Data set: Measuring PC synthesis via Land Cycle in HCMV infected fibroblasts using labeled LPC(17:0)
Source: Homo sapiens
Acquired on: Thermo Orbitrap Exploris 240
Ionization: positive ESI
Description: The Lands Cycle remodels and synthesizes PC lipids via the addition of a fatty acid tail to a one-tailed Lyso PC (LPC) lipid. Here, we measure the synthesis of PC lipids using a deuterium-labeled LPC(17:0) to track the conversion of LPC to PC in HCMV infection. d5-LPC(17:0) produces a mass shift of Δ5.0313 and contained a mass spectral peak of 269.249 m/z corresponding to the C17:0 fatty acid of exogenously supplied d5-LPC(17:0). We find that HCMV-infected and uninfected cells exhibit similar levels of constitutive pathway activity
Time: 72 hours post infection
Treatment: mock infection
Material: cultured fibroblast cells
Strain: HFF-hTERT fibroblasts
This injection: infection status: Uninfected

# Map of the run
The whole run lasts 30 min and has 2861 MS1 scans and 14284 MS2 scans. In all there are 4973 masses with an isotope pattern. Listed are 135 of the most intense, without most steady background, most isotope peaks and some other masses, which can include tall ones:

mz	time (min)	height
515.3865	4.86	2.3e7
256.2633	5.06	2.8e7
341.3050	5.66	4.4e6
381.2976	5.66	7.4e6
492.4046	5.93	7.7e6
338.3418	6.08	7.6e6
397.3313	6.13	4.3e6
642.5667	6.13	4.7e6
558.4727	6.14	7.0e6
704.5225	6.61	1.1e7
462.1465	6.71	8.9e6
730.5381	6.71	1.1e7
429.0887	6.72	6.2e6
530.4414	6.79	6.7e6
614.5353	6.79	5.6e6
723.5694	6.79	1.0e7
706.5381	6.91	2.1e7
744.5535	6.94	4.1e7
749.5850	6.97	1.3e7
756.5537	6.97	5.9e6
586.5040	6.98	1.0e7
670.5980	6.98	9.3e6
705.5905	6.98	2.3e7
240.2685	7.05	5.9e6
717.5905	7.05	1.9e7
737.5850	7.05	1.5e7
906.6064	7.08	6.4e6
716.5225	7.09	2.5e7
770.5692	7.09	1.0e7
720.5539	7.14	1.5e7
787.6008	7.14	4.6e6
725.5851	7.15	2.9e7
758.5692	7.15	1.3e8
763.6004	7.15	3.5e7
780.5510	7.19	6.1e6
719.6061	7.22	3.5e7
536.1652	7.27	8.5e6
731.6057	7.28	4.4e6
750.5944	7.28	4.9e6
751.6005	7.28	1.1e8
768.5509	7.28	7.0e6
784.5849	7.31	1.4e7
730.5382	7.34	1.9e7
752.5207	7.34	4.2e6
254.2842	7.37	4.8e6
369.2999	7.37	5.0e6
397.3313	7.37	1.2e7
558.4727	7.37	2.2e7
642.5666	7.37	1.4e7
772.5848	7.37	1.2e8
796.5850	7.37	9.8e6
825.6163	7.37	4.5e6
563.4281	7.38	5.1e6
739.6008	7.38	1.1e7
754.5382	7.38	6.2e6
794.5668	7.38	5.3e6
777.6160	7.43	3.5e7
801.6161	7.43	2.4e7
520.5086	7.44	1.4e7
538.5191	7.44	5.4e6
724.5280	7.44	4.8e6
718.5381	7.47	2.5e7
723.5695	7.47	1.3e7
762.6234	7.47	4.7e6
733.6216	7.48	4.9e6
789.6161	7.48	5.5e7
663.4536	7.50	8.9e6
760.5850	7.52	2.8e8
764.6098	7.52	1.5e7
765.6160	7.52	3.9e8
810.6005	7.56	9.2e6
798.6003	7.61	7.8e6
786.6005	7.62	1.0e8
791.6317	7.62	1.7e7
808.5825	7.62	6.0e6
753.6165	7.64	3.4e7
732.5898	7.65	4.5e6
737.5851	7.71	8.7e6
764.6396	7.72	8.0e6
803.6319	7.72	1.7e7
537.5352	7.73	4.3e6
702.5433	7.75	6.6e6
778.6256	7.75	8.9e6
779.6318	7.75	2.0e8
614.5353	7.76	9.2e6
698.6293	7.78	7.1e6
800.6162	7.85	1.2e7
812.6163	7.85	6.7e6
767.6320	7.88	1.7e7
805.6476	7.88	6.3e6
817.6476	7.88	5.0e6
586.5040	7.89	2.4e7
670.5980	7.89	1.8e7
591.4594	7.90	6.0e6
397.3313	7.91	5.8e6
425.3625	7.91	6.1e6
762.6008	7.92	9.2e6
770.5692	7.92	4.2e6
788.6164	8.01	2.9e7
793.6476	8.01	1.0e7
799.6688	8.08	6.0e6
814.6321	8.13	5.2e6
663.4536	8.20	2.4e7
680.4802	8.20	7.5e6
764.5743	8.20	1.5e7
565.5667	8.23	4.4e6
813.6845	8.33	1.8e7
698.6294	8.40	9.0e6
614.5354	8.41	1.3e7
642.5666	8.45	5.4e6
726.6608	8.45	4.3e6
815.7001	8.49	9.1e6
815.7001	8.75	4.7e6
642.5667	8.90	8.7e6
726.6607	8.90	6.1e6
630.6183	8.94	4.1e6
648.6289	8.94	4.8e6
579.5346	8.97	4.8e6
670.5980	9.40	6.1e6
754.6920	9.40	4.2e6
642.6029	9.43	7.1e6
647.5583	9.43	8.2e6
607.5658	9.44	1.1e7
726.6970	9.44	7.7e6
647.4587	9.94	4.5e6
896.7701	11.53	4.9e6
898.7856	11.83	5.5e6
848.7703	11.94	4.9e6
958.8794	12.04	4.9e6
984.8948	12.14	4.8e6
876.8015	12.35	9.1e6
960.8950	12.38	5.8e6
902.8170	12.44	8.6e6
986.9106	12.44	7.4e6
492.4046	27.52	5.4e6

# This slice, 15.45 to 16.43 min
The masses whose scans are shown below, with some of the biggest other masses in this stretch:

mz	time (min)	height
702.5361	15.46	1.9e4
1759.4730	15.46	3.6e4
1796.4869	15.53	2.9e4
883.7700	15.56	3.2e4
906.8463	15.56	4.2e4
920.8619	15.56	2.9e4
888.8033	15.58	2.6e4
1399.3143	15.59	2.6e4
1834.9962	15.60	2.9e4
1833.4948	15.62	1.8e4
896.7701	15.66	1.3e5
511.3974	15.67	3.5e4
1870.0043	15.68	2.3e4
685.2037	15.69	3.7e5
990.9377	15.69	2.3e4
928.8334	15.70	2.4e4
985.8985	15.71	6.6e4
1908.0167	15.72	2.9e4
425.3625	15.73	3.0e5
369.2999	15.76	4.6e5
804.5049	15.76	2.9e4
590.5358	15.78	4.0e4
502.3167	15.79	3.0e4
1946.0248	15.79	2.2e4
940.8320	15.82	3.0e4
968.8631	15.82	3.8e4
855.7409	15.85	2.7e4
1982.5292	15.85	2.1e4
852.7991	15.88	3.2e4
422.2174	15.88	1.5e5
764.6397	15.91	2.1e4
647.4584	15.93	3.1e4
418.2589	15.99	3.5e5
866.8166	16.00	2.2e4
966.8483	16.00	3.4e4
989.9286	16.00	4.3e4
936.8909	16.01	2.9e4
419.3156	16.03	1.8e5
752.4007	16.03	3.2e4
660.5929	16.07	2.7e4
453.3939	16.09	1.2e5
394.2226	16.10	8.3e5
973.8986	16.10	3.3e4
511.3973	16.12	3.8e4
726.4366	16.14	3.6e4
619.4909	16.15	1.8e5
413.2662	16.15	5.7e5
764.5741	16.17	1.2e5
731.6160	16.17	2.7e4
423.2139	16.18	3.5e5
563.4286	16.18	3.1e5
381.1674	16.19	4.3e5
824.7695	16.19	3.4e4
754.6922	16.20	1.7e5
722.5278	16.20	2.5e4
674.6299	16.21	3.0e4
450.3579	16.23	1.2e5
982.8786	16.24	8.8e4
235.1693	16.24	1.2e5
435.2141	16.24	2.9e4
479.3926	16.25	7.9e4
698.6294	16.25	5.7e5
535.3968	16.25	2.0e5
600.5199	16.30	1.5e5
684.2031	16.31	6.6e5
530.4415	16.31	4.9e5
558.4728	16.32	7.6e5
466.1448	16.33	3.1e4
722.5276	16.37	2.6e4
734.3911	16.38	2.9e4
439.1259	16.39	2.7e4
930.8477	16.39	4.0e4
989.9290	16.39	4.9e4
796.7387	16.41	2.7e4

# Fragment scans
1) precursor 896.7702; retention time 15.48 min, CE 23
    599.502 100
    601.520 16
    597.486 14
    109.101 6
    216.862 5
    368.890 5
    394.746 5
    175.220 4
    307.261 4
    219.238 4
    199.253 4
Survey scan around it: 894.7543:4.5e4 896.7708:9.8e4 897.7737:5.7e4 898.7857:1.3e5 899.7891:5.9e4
Likely formula C57H98O6 ([M+NH4]+, ion C57H102NO6+). (p = 0.97).
Peak formulas, by exact mass:
  109.101 C8H13+
  597.486 C39H65O4+
  599.502 C39H67O4+
  601.520 C39H69O4+

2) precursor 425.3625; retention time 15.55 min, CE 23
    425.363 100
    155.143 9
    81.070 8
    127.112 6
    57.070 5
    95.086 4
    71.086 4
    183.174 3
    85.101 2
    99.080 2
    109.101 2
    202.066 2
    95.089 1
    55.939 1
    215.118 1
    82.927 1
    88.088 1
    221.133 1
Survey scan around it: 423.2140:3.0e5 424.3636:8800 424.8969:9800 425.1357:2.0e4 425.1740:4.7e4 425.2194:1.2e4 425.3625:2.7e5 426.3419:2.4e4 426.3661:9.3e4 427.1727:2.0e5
Composition C26H49O4+; not identified further. Possibly formed in the source. (p = 1.00).
Peak formulas, by exact mass:
  57.070 C4H9+
  71.086 C5H11+
  81.070 C6H9+
  85.101 C6H13+
  95.086 C7H11+
  99.080 C6H11O+
  109.101 C8H13+
  127.112 C8H15O+
  155.143 C10H19O+
  183.174 C12H23O+
  425.363 C26H49O4+ precursor

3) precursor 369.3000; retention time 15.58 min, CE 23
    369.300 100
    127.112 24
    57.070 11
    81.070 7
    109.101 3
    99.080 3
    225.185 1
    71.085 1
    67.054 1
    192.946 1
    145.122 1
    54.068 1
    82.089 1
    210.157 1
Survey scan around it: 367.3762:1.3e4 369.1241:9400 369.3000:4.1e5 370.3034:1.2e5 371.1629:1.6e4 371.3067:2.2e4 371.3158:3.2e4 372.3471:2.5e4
Composition C22H41O4+; not identified further. (p = 1.00). Class: Fatty Acyls. Possibly formed in the source.
Peak formulas, by exact mass:
  57.070 C4H9+
  71.085 C5H11+
  81.070 C6H9+
  99.080 C6H11O+
  109.101 C8H13+
  127.112 C8H15O+
  225.185 C14H25O2+
  369.300 C22H41O4+ precursor

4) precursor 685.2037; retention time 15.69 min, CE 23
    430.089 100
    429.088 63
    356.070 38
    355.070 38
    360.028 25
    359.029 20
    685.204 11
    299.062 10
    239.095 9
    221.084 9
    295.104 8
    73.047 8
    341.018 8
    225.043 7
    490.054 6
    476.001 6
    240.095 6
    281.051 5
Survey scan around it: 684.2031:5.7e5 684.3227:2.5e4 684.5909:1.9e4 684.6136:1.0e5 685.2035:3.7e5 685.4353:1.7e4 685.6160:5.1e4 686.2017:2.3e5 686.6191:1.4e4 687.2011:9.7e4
Likely siloxane background ion. (p = 0.95)

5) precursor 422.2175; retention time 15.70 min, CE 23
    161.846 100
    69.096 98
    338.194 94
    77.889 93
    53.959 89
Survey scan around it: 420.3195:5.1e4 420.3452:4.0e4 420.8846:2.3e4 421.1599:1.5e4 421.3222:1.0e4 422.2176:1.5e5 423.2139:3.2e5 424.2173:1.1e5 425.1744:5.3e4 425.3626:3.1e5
Best ion formula, uncertain: C22H32NO7+. A better scan would help confirm this. Much of the strong signal is not assigned to this ion.

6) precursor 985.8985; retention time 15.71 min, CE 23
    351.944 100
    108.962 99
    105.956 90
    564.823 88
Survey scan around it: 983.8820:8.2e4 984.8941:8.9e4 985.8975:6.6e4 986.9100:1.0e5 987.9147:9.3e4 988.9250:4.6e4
Best ion formula, uncertain: C63H118NO6+. What was isolated is the M+1 isotope of that ion.

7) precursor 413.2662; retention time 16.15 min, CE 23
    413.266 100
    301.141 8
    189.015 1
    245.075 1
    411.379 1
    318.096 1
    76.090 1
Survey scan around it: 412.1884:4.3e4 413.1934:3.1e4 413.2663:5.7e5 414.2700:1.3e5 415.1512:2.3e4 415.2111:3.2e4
[M+Na]+ of C24H38O4; a weak lead is Dioctyl Phthalate, CCCCCCCCOC(=O)c1ccccc1C(=O)OCCCCCCCC or something close to it. (p = 0.61).
Peak formulas, by exact mass:
  189.015 C8H6NaO4+
  301.141 C16H22NaO4+
  413.266 C24H38NaO4+ precursor

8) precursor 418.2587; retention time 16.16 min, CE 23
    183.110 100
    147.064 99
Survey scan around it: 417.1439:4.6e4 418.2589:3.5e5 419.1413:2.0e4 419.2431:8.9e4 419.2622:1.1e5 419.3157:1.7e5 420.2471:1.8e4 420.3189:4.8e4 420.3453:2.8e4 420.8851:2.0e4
Best ion formula, uncertain: C24H36NO5+. A better scan would help confirm this.

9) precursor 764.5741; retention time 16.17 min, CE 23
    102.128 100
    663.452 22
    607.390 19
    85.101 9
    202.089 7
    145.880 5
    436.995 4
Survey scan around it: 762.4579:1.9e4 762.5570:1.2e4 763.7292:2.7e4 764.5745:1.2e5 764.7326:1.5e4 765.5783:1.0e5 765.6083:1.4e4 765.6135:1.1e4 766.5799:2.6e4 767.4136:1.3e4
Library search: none. No formula scored well.

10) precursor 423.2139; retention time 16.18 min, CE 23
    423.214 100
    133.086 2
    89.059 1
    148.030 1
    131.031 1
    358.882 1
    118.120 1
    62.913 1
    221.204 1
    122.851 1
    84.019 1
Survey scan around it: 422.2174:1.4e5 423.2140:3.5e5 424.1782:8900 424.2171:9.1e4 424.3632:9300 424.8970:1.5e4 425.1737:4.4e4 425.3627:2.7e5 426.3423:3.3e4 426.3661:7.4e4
Best ion formula, uncertain: C24H32NaO5+. This ion alone may not settle the call. (p = 0.80).
Peak formulas, by exact mass:
  131.031 C3H8NaO4+
  423.214 C24H32NaO5+ precursor

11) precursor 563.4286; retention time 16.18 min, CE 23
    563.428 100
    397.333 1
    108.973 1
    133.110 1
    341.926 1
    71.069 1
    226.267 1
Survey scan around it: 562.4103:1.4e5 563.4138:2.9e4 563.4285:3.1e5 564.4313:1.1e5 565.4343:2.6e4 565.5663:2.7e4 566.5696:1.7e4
Best ion formula, uncertain: C32H60NaO6+. A better scan would help confirm this.

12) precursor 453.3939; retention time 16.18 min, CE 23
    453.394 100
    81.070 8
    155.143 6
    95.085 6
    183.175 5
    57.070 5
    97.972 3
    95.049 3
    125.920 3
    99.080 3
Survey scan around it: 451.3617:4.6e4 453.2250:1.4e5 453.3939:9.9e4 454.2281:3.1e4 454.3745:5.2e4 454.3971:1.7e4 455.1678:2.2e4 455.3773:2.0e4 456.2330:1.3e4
[M+H]+ of C28H52O4; a weak lead is CC(C)CCCCCCCCCCOC(=O)C1CCCCC1C(=O)OCCCCC(C)C or something close to it. (p = 0.57) The spectrum may be mixed.
Peak formulas, by exact mass:
  57.070 C4H9+
  81.070 C6H9+
  95.049 C6H7O+
  95.085 C7H11+
  99.080 C6H11O+
  155.143 C10H19O+
  183.175 C12H23O+
  453.394 C28H53O4+ precursor

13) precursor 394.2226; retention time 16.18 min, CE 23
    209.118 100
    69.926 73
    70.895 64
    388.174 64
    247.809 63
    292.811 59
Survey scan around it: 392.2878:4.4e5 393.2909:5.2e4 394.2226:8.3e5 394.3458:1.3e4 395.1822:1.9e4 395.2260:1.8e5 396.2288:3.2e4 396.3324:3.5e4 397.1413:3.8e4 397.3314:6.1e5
Best ion formula, uncertain: C21H32NO6+. This ion alone may not settle the call.

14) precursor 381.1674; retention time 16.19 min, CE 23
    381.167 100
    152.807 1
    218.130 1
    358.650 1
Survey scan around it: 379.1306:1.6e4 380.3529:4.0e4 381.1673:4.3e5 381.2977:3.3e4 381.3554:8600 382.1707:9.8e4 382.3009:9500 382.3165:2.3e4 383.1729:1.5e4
Best ion formula, uncertain: C21H26NaO5+. This ion alone may not settle the call.

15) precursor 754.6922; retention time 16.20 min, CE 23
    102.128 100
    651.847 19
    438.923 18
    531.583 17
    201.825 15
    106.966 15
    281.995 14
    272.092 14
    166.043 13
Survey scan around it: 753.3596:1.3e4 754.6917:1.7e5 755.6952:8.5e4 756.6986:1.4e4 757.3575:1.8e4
Best ion formula, uncertain: C46H92NO6+.

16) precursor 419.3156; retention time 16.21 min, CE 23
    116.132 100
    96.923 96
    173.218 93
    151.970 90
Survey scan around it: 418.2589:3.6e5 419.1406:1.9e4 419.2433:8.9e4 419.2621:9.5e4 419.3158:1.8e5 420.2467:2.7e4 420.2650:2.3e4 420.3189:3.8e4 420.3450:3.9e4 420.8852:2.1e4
Best ion formula, uncertain: C26H43O4+. Much of the strong signal is not assigned to this ion. The spectrum may be mixed.

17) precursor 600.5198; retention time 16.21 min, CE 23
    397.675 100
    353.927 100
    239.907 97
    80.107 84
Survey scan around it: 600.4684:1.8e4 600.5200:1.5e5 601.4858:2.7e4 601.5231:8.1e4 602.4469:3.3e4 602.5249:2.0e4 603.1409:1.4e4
Likely inorganic or metal-containing ion. (p = 0.65)

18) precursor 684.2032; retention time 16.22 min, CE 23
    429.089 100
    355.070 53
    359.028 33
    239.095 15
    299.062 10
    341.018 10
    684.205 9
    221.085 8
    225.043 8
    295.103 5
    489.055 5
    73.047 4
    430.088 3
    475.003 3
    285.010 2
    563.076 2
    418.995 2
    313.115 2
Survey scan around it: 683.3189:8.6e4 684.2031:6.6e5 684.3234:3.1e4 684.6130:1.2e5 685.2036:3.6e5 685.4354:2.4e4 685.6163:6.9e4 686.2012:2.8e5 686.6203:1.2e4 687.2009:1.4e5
Likely siloxane background ion. (p = 0.95)

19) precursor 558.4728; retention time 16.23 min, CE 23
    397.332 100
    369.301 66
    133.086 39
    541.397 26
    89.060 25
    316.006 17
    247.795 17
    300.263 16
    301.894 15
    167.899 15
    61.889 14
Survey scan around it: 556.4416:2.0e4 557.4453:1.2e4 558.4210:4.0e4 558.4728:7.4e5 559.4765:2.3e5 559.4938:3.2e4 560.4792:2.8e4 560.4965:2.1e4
Best ion formula, uncertain: C32H64NO6+.
Peak formulas, by exact mass:
  369.301 C22H41O4+
  397.332 C24H45O4+

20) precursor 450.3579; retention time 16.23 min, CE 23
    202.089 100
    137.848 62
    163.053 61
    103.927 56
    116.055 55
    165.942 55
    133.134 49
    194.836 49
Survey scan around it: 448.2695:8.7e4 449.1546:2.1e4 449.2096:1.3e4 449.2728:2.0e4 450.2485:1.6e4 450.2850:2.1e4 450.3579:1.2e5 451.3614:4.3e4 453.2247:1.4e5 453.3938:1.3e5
Best ion formula, uncertain: C27H48NO4+. A better scan would help confirm this. Much of the strong signal is not assigned to this ion.

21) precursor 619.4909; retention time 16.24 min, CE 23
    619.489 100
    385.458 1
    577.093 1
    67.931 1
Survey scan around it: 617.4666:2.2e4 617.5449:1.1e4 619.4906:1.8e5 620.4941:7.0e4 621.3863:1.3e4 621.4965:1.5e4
Composition C36H68NaO6+; not identified further. This ion alone may not settle the call.

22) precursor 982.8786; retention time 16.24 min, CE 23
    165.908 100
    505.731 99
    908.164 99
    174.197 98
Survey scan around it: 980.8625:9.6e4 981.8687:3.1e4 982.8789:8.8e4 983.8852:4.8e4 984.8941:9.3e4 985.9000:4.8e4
Best ion formula, uncertain: C63H116NO6+. A better scan would help confirm this. Much of the strong signal is not assigned to this ion.

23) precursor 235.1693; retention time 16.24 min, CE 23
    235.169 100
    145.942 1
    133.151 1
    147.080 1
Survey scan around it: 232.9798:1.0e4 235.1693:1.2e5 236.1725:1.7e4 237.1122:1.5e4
Best ion formula, uncertain: C15H23O2+.

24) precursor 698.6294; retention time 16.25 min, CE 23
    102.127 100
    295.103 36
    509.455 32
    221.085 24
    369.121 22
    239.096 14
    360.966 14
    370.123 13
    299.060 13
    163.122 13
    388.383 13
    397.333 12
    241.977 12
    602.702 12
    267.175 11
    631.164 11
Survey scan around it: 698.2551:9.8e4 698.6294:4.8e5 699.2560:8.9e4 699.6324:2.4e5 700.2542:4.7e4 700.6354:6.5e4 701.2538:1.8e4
Composition C42H84NO6+; not identified further. A better scan would help confirm this.

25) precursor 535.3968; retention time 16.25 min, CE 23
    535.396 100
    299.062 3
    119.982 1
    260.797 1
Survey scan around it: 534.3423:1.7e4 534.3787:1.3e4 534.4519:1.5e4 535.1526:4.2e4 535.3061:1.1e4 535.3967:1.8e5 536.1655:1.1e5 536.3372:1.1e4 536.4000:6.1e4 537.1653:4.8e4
Composition C30H56NaO6+; not identified further. This ion alone may not settle the call.

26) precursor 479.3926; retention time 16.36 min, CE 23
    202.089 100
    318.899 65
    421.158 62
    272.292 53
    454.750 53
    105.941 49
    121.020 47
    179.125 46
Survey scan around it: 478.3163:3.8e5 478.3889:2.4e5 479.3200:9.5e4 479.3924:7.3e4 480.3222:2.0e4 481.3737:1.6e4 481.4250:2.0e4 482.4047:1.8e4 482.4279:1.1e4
Best ion formula, uncertain: C29H52NO4+. What was isolated is the M+1 isotope of that ion. The spectrum may be mixed.

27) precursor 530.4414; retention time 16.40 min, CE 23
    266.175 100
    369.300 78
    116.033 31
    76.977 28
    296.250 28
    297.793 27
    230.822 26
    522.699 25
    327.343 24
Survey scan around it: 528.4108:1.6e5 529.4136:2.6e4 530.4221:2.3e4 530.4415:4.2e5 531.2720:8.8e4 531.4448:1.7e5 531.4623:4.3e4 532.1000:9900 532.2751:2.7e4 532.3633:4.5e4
Best ion formula, uncertain: C30H60NO6+. A better scan would help confirm this.

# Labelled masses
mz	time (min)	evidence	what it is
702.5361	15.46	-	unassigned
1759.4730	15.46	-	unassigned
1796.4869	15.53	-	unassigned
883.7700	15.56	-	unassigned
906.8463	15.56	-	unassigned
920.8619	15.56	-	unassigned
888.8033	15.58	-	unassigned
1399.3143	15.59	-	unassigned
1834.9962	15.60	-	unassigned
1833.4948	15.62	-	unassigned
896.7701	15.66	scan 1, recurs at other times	probably C57H98O6 [M+NH4]+ (perhaps background, or a peak's tail)
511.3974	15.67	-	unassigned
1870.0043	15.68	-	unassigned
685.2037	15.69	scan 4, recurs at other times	probably a siloxane background ion (perhaps background, or a peak's tail)
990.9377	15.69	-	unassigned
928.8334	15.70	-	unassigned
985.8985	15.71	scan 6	perhaps an isotope peak of C63H118NO6+
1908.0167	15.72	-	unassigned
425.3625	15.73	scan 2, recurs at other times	C26H49O4+ (perhaps background, or a peak's tail)
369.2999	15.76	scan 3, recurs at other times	C22H41O4+ (perhaps background, or a peak's tail)
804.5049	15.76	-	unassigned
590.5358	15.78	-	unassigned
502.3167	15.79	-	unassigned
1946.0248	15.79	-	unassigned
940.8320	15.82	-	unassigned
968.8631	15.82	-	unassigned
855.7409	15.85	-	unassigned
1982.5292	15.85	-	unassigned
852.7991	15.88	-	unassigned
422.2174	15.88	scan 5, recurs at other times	tentatively C22H32NO7+ (the spectrum may be mixed) (perhaps background, or a peak's tail)
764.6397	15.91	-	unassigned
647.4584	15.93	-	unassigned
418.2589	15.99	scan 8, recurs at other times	tentatively C24H36NO5+ (perhaps background, or a peak's tail)
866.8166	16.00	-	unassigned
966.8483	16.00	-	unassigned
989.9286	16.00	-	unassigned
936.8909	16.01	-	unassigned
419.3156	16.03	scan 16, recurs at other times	tentatively C26H43O4+ (the spectrum may be mixed) (perhaps background, or a peak's tail)
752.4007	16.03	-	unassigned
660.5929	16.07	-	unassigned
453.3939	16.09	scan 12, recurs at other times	tentatively CC(C)CCCCCCCCCCOC(=O)C1CCCCC1C(=O)OCCCCC(C)C or an isomer, C28H52O4 [M+H]+ (the spectrum may be mixed) (perhaps background, or a peak's tail)
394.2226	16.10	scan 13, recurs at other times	tentatively C21H32NO6+ (perhaps background, or a peak's tail)
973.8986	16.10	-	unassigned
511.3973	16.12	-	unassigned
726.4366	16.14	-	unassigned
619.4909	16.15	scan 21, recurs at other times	probably C36H68NaO6+ (perhaps background, or a peak's tail)
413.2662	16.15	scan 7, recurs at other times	tentatively Dioctyl Phthalate or an isomer, C24H38O4 [M+Na]+, usually a lab contaminant (perhaps background, or a peak's tail)
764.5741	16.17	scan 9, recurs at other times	unassigned (perhaps background, or a peak's tail)
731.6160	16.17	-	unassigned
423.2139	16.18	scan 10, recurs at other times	tentatively C24H32NaO5+ (perhaps background, or a peak's tail)
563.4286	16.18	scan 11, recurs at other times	tentatively C32H60NaO6+ (perhaps background, or a peak's tail)
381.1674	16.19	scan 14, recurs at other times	tentatively C21H26NaO5+ (perhaps background, or a peak's tail)
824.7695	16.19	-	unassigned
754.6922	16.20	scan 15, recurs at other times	tentatively C46H92NO6+ (perhaps background, or a peak's tail)
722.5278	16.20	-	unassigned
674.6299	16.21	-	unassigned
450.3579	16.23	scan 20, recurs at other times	tentatively C27H48NO4+ (the spectrum may be mixed) (perhaps background, or a peak's tail)
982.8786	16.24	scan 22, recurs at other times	tentatively C63H116NO6+ (the spectrum may be mixed) (perhaps background, or a peak's tail)
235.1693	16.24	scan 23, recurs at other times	tentatively C15H23O2+ (perhaps background, or a peak's tail)
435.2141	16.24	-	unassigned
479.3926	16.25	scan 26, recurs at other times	perhaps an isotope peak of C29H52NO4+ (perhaps background, or a peak's tail)
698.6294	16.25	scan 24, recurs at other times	probably C42H84NO6+ (perhaps background, or a peak's tail)
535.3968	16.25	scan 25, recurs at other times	probably C30H56NaO6+ (perhaps background, or a peak's tail)
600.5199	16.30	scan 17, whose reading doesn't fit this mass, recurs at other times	unassigned (perhaps background, or a peak's tail)
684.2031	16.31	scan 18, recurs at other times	probably a siloxane background ion (perhaps background, or a peak's tail)
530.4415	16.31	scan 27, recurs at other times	tentatively C30H60NO6+ (perhaps background, or a peak's tail)
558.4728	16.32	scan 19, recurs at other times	tentatively C32H64NO6+ (perhaps background, or a peak's tail)
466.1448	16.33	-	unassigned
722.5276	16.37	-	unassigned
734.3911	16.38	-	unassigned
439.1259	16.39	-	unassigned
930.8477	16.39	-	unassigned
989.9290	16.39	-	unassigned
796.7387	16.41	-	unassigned